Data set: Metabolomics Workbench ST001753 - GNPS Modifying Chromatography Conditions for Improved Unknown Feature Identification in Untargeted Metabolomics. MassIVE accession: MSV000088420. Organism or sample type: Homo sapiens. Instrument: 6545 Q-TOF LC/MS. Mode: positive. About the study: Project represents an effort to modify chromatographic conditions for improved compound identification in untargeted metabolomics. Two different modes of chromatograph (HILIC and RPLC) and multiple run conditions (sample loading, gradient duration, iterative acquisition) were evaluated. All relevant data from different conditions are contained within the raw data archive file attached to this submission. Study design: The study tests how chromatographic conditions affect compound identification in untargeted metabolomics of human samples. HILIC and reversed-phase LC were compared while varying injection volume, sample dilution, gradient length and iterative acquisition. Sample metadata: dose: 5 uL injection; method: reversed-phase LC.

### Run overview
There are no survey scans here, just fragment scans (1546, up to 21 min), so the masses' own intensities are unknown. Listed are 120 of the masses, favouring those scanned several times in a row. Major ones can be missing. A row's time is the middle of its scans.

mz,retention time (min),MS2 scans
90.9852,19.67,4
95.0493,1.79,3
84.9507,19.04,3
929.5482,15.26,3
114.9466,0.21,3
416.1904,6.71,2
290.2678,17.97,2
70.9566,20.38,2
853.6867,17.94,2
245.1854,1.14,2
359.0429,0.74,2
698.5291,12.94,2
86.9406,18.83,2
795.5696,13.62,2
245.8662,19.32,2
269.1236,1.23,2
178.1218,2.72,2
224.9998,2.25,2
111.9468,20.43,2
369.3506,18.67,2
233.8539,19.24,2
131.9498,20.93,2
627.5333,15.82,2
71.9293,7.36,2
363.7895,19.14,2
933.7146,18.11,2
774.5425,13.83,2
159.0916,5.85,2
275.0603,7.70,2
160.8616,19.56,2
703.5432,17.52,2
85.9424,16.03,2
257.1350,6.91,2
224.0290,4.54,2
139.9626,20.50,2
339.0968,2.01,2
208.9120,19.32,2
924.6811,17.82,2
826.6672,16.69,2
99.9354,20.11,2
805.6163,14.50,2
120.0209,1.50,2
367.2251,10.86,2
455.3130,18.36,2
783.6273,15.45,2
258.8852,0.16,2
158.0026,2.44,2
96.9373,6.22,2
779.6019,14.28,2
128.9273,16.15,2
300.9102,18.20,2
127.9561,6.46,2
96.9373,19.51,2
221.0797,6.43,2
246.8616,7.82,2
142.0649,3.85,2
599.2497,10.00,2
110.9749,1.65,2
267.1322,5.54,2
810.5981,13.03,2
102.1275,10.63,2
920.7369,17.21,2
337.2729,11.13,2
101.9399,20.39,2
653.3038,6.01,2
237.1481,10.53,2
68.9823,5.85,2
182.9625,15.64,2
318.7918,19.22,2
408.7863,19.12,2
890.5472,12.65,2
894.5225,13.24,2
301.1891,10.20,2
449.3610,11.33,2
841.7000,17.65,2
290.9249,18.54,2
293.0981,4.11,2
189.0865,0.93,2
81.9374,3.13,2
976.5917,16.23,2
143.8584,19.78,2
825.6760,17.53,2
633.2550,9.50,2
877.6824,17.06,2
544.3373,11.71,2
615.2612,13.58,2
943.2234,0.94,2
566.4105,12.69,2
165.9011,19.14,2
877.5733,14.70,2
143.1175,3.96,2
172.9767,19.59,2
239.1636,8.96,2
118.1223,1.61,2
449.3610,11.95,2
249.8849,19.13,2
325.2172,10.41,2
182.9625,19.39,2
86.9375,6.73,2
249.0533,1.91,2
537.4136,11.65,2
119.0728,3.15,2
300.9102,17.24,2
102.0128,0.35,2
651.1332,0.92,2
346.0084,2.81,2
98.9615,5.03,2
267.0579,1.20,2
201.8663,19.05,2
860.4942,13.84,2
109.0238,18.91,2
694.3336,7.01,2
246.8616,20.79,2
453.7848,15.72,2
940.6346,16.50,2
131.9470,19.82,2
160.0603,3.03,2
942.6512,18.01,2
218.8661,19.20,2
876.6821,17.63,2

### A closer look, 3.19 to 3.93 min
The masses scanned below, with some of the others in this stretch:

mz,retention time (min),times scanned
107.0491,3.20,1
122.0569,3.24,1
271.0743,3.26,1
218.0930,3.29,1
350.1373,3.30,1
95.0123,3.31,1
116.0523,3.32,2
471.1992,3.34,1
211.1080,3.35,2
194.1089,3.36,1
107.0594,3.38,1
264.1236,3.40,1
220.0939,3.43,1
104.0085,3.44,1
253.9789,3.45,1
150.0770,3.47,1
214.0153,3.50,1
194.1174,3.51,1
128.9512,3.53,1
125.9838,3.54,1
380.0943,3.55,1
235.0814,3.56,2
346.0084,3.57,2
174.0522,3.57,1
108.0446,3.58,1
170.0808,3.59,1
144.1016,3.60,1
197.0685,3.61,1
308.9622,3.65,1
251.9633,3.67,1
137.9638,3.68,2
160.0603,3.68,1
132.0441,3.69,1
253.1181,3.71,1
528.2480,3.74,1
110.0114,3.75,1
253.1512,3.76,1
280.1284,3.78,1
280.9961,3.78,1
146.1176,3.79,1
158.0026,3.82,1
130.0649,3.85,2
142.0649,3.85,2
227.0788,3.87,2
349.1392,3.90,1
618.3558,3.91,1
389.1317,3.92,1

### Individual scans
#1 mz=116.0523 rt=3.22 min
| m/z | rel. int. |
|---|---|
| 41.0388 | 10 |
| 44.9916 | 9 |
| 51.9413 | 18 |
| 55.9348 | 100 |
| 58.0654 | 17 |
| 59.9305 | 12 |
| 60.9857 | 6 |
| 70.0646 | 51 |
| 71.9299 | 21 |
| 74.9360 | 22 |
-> Ion formula probably C5H10NS+. Possibly formed in the source. Some main peaks are unassigned, so the spectrum may be mixed.

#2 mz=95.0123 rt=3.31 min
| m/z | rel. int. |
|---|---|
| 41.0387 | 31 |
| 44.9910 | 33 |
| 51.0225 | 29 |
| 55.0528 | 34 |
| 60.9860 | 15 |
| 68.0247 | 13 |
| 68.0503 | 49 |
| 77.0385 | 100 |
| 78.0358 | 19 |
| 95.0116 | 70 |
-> Likely formula C5H2O2 ([M+H]+, ion C5H3O2+). Some main peaks are unassigned, so the spectrum may be mixed.

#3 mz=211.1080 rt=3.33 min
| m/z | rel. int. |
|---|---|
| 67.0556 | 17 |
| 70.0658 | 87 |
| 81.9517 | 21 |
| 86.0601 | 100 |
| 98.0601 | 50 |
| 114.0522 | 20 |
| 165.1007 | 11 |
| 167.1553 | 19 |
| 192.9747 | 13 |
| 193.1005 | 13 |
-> Ion formula probably C10H15N2O3+. The call may need more than this one scan. Estimated probability 0.71.
Candidates for C10H14N2O3 [M+H]+, with the chance of each: Cyclic-Pro-hyp, O=C1C2CC(O)CN2C(=O)C2CCCN12, p=0.17; Pelopurin A, O=C1C2CCCN2C(=O)C2(O)CCCN12, p=0.04; not listed, p=0.79
Peak formulas, by exact mass: m/z 70.0658 C4H8N+ loss of C6H7NO3; m/z 86.0601 C4H8NO+ loss of C6H7NO2; m/z 98.0601 C5H8NO+ loss of C5H7NO2; m/z 165.1007 C9H13N2O+ loss of CH2O2

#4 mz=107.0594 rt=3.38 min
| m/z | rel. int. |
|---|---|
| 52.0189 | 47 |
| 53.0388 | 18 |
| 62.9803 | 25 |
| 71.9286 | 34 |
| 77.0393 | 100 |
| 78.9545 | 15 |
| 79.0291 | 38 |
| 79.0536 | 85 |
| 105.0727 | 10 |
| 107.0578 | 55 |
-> By mass alone: 79.0536 C6H7+, 77.0393 C6H5+, 53.0388 C4H5+, 52.0189 C3H2N+. No confident formula. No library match.

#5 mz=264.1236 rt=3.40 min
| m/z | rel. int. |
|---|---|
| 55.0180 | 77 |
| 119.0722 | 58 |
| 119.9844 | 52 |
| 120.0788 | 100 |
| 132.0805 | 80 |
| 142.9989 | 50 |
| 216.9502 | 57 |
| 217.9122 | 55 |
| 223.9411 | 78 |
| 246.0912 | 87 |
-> Likely formula C14H17NO4 ([M+H]+, ion C14H18NO4+). Some main peaks are unassigned, so the spectrum may be mixed.

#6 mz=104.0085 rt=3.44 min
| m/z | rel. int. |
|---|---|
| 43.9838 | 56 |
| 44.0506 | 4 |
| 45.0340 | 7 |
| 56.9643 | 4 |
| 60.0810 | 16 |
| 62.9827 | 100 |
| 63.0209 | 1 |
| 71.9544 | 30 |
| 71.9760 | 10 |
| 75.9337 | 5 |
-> Likely inorganic or metal-containing ion. Estimated probability 0.80.

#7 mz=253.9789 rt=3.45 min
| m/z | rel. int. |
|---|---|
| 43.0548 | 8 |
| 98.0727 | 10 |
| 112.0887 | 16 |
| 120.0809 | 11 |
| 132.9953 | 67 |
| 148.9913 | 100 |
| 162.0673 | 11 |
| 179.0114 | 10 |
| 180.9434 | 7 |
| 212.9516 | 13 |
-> By mass alone: 43.0548 C3H7+. No confident formula. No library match.

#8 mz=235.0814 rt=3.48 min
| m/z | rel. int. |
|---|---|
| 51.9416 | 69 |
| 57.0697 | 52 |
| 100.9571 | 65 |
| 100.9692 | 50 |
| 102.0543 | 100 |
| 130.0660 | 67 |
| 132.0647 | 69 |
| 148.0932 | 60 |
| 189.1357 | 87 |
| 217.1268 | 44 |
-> By mass alone: 102.0543 C4H8NO2+, 57.0697 C4H9+. No confident formula. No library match.

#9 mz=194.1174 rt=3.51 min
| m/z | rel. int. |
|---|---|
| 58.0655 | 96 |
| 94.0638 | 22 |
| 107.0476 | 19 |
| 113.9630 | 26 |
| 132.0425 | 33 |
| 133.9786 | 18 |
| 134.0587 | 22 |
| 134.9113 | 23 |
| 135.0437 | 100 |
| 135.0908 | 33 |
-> Likely formula C11H15NO2 ([M+H]+, ion C11H16NO2+). Estimated probability 0.87.
Peak formulas, by exact mass: m/z 58.0655 C3H8N+ loss of C8H8O2; m/z 94.0638 C6H8N+ loss of C5H8O2; m/z 107.0476 C7H7O+ loss of C4H9NO; m/z 132.0425 C8H6NO+; m/z 134.0587 C8H8NO+ loss of C3H8O; m/z 135.0437 C8H7O2+ loss of C3H9N

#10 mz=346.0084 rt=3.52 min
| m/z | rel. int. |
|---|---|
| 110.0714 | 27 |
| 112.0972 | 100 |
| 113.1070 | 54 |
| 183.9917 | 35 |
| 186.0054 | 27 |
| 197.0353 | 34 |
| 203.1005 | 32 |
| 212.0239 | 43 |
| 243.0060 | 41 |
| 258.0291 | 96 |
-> By mass alone: 113.1070 C6H13N2+. No confident formula. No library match.

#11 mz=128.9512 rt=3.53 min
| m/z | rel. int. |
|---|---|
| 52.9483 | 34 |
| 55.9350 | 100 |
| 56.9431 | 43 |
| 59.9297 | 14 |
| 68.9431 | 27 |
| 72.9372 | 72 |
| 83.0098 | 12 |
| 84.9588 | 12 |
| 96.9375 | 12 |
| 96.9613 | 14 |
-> Likely inorganic or metal-containing ion. Estimated probability 0.80.

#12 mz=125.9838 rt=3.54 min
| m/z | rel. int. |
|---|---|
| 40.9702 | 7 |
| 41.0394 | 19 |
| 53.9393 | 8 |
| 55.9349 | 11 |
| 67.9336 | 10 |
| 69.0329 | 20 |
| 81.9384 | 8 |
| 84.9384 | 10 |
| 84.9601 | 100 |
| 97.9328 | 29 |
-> Likely inorganic or metal-containing ion. Estimated probability 0.80.

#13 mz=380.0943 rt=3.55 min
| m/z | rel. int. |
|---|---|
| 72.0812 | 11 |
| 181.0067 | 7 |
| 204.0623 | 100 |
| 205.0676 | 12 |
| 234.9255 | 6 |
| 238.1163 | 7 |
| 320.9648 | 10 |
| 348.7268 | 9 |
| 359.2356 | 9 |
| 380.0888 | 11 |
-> Precursor loses C6H8O6 to 204.0623. By mass alone: 72.0812 C4H10N+. Formula candidates: C19H17F3NO2S+ 0.14. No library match.

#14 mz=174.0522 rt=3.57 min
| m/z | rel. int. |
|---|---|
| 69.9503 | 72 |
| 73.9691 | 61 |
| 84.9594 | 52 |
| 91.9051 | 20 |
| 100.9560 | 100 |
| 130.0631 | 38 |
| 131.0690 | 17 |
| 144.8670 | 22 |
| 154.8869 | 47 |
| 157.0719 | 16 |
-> Ion formula probably C8H9NNaO2+. Another ion of the same compound would help confirm this. Some main peaks are unassigned, so the spectrum may be mixed.

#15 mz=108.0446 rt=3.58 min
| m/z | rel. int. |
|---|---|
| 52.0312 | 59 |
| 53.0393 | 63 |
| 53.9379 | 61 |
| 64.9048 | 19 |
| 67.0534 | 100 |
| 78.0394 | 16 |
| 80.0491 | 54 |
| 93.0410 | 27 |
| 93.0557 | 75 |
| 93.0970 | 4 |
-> Likely formula C6H5NO ([M+H]+, ion C6H6NO+).

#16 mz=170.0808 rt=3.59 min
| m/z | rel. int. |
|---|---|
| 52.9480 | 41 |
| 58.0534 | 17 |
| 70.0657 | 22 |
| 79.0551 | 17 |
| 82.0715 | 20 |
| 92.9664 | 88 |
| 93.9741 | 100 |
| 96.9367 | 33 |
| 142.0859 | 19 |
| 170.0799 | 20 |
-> Likely formula C8H11NO3 ([M+H]+, ion C8H12NO3+). Some main peaks are unassigned, so the spectrum may be mixed.

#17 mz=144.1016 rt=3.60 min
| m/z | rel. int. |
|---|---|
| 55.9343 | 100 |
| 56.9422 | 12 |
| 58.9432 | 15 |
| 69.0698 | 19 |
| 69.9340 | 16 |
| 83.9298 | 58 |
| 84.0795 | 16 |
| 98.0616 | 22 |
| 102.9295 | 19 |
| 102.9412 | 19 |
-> Ion formula probably C7H14NO2+. Some main peaks are unassigned, so the spectrum may be mixed.

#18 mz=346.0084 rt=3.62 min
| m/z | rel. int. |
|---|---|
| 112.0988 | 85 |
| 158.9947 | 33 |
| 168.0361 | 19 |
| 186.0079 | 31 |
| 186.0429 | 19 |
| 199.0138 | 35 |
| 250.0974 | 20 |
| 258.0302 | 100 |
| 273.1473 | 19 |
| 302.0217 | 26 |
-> Formula candidates: C12H13ClN3O3S2+ 0.20. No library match.

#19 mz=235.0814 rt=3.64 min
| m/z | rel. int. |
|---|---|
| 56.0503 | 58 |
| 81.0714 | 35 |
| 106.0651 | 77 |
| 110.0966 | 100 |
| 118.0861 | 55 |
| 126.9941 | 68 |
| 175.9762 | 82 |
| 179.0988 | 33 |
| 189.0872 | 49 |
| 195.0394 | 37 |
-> By mass alone: 106.0651 C7H8N+, 56.0503 C3H6N+. No confident formula. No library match.

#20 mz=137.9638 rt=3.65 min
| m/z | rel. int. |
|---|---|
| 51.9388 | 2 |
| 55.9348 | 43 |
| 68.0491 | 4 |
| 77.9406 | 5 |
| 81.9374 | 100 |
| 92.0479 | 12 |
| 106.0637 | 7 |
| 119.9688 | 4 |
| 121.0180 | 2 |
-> Likely inorganic or metal-containing ion. Estimated probability 0.80.

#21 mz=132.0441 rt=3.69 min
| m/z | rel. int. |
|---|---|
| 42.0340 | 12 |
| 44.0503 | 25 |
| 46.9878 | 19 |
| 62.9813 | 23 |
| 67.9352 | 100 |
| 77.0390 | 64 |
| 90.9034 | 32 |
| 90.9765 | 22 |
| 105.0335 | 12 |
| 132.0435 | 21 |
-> Ion formula probably C8H6NO+. Some main peaks are unassigned, so the spectrum may be mixed.

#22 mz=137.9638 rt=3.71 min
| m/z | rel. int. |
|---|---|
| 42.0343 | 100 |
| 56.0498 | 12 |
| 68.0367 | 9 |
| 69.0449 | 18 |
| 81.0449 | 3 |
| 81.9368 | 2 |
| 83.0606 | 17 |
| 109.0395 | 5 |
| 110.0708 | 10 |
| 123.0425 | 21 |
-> Reads as iron adduct ion (FeC4H4NO+). Estimated probability 0.89.

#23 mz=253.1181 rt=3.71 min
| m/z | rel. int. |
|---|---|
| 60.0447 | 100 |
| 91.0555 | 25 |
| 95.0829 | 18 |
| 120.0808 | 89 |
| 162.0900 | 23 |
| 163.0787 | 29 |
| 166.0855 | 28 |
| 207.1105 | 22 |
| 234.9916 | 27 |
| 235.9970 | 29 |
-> [M+H]+ of C12H16N2O4; a weak lead is Ser-phe, NC(CO)C(=O)NC(Cc1ccccc1)C(=O)O or something close to it. Estimated probability 0.58. Class: Carboxylic acids and derivatives.
Candidates for C12H16N2O4 [M+H]+, with the chance of each: Ser-phe, NC(CO)C(=O)NC(Cc1ccccc1)C(=O)O, p=0.32; H-Phe-Ser-OH, NC(Cc1ccccc1)C(=O)NC(CO)C(=O)O, p=0.03; not listed, p=0.65
Peak formulas, by exact mass: m/z 60.0447 C2H6NO+ loss of C10H11NO3; m/z 120.0808 C8H10N+ loss of C4H7NO4; m/z 162.0900 C10H12NO+ loss of C2H5NO3; m/z 166.0855 C9H12NO2+ loss of C3H5NO2; m/z 207.1105 C11H15N2O2+ loss of CH2O2

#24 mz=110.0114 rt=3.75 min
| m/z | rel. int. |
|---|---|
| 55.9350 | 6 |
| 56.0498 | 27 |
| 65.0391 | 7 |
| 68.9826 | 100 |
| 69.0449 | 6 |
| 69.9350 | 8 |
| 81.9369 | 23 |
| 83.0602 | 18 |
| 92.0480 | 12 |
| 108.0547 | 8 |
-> No confident formula. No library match.

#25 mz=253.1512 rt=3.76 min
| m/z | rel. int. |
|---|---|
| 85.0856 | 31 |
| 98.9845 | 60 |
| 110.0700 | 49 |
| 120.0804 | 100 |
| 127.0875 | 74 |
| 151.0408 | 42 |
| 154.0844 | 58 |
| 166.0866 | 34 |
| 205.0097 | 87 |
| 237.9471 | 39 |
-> No confident formula. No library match.

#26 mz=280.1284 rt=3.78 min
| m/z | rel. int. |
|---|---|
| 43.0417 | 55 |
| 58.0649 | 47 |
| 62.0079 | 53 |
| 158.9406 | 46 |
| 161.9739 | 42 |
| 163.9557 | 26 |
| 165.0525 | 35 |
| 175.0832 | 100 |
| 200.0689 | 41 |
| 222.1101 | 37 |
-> By mass alone: 58.0649 C3H8N+. No confident formula. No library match.

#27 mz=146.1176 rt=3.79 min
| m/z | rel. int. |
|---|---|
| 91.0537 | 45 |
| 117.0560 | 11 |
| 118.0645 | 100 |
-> Ion formula C7H16NO2+; adduct and structure open. Some main peaks are unassigned, so the spectrum may be mixed.

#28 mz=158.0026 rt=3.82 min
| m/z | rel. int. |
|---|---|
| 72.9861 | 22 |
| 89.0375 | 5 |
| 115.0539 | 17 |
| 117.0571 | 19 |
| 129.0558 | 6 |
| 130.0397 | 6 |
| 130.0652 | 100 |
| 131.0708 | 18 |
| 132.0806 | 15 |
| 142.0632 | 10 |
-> No confident formula. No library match.

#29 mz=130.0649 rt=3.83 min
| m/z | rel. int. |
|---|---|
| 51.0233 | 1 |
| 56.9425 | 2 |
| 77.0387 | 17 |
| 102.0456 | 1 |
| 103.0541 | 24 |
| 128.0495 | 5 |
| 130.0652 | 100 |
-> Ion formula C9H8N+; adduct and structure open. Possibly formed in the source. Estimated probability 1.00.
Peak formulas, by exact mass: m/z 51.0233 C4H3+ loss of C5H5N; m/z 77.0387 C6H5+ loss of C3H3N; m/z 103.0541 C8H7+ loss of HCN; m/z 130.0652 C9H8N+ (precursor)

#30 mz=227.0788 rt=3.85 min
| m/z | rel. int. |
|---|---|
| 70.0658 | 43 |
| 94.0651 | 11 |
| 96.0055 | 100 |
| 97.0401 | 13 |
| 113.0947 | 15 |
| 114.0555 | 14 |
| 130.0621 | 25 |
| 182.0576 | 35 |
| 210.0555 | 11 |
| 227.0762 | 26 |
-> [M+Na]+ of C11H12N2O2, probably Tryptophan, NC(Cc1c[nH]c2ccccc12)C(=O)O. Estimated probability 0.87. Class: Indoles and derivatives.
Candidates for C11H12N2O2 [M+Na]+, with the chance of each: Tryptophan, NC(Cc1c[nH]c2ccccc12)C(=O)O, p=0.87; not listed, p=0.13
Peak formulas, by exact mass: m/z 70.0658 C4H8N+ loss of C7H4NNaO2; m/z 94.0651 C6H8N+ loss of C5H4NNaO2; m/z 96.0055 C2H3NNaO2+ loss of C9H9N; m/z 97.0401 C4H5N2O+ loss of C7H7NaO; m/z 130.0621 C7H9NNa+ loss of C4H3NO2; m/z 182.0576 C10H9NNaO+ loss of CH3NO; m/z 227.0762 C11H12N2NaO2+ (precursor)

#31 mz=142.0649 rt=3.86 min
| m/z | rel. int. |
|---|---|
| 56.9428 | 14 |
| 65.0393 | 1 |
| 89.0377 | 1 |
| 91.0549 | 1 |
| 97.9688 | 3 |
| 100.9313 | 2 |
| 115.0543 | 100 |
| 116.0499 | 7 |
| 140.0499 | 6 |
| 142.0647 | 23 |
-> Ion formula C10H8N+; adduct and structure open. Estimated probability 0.99.
Peak formulas, by exact mass: m/z 115.0543 C9H7+ loss of HCN; m/z 116.0499 C8H6N+ loss of C2H2; m/z 142.0647 C10H8N+ (precursor)

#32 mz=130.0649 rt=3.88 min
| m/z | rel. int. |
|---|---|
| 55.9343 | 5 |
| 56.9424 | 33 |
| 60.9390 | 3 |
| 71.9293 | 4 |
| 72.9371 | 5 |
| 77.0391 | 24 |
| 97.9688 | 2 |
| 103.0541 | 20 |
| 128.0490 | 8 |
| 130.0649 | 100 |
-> Ion formula C9H8N+; adduct and structure open. Possibly formed in the source.

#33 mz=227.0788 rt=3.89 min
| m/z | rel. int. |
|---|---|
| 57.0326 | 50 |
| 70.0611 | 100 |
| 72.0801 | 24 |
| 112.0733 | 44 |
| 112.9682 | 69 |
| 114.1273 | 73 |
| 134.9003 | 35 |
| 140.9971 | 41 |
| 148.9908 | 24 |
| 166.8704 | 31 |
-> Ion formula C11H12N2NaO2+; adduct and structure open. This scan alone may not settle the call. Some main peaks are unassigned, so the spectrum may be mixed.

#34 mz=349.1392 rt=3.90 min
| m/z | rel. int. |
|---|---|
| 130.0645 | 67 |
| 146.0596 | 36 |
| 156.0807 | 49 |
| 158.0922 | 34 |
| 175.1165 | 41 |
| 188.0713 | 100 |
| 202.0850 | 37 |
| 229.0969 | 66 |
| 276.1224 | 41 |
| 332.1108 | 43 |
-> Ion formula C17H21N2O6+; adduct and structure open. Estimated probability 0.97.
Candidates, with the chance of each: 1-beta-D-Glucopyranosyl-L-tryptophan, NC(Cc1cn(C2OC(CO)C(O)C(O)C2O)c2ccccc12)C(=O)O as [M+H-H2O]+, p=0.20; Tryptophan 2-C-mannoside, NC(Cc1c(C2OC(CO)C(O)C(O)C2O)[nH]c2ccccc12)C(=O)O as [M+H-H2O]+, p=0.13; O=C(O)CCCC(NC(Cc1c[nH]c2ccccc12)C(=O)O)C(=O)O as [M+H]+, p=0.06; not listed, p=0.61
Peak formulas, by exact mass: m/z 130.0645 C9H8N+; m/z 146.0596 C9H8NO+; m/z 156.0807 C11H10N+ loss of C6H11NO6; m/z 202.0850 C12H12NO2+ loss of C5H9NO4; m/z 229.0969 C13H13N2O2+ loss of C4H8O4; m/z 276.1224 C15H18NO4+ loss of C2H3NO2; m/z 332.1108 C17H18NO6+ loss of NH3

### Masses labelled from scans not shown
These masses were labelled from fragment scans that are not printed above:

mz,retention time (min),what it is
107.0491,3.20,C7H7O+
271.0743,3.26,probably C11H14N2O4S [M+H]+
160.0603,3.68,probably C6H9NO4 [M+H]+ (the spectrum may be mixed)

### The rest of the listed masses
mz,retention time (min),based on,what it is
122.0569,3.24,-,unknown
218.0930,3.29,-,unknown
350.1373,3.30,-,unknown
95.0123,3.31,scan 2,probably C5H2O2 [M+H]+ (the spectrum may be mixed)
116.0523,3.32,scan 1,tentatively C5H10NS+ (the spectrum may be mixed)
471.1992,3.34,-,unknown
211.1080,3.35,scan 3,tentatively C10H15N2O3+
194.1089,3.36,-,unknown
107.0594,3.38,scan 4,unknown
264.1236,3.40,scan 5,probably C14H17NO4 [M+H]+ (the spectrum may be mixed)
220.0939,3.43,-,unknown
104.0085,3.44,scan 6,probably an inorganic or metal-containing ion
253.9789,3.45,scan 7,unknown
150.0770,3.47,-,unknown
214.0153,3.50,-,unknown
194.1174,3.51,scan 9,probably C11H15NO2 [M+H]+
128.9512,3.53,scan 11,probably an inorganic or metal-containing ion
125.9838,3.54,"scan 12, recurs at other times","probably an inorganic or metal-containing ion (perhaps background, or a peak's tail)"
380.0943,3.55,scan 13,unknown
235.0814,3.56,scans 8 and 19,unknown
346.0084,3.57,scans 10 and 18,unknown
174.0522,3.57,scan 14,tentatively C8H9NNaO2+ (the spectrum may be mixed)
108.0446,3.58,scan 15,probably C6H5NO [M+H]+
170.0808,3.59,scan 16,probably C8H11NO3 [M+H]+ (the spectrum may be mixed)
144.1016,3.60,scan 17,tentatively C7H14NO2+ (the spectrum may be mixed)
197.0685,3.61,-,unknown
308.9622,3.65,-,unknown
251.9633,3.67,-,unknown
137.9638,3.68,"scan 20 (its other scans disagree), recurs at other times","probably an inorganic or metal-containing ion (perhaps background, or a peak's tail)"
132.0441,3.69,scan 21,tentatively C8H6NO+ (the spectrum may be mixed)
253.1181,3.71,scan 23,"tentatively Ser-phe or an isomer, C12H16N2O4 [M+H]+"
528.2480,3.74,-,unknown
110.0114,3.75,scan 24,unknown
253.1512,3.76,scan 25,unknown
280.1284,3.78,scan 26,unknown
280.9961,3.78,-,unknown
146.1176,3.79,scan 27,probably C7H16NO2+ (the spectrum may be mixed)
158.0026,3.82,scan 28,unknown
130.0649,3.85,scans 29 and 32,C9H8N+
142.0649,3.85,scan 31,C10H8N+
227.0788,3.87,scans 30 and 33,"likely Tryptophan, C11H12N2O2 [M+Na]+"
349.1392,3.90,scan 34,C17H21N2O6+
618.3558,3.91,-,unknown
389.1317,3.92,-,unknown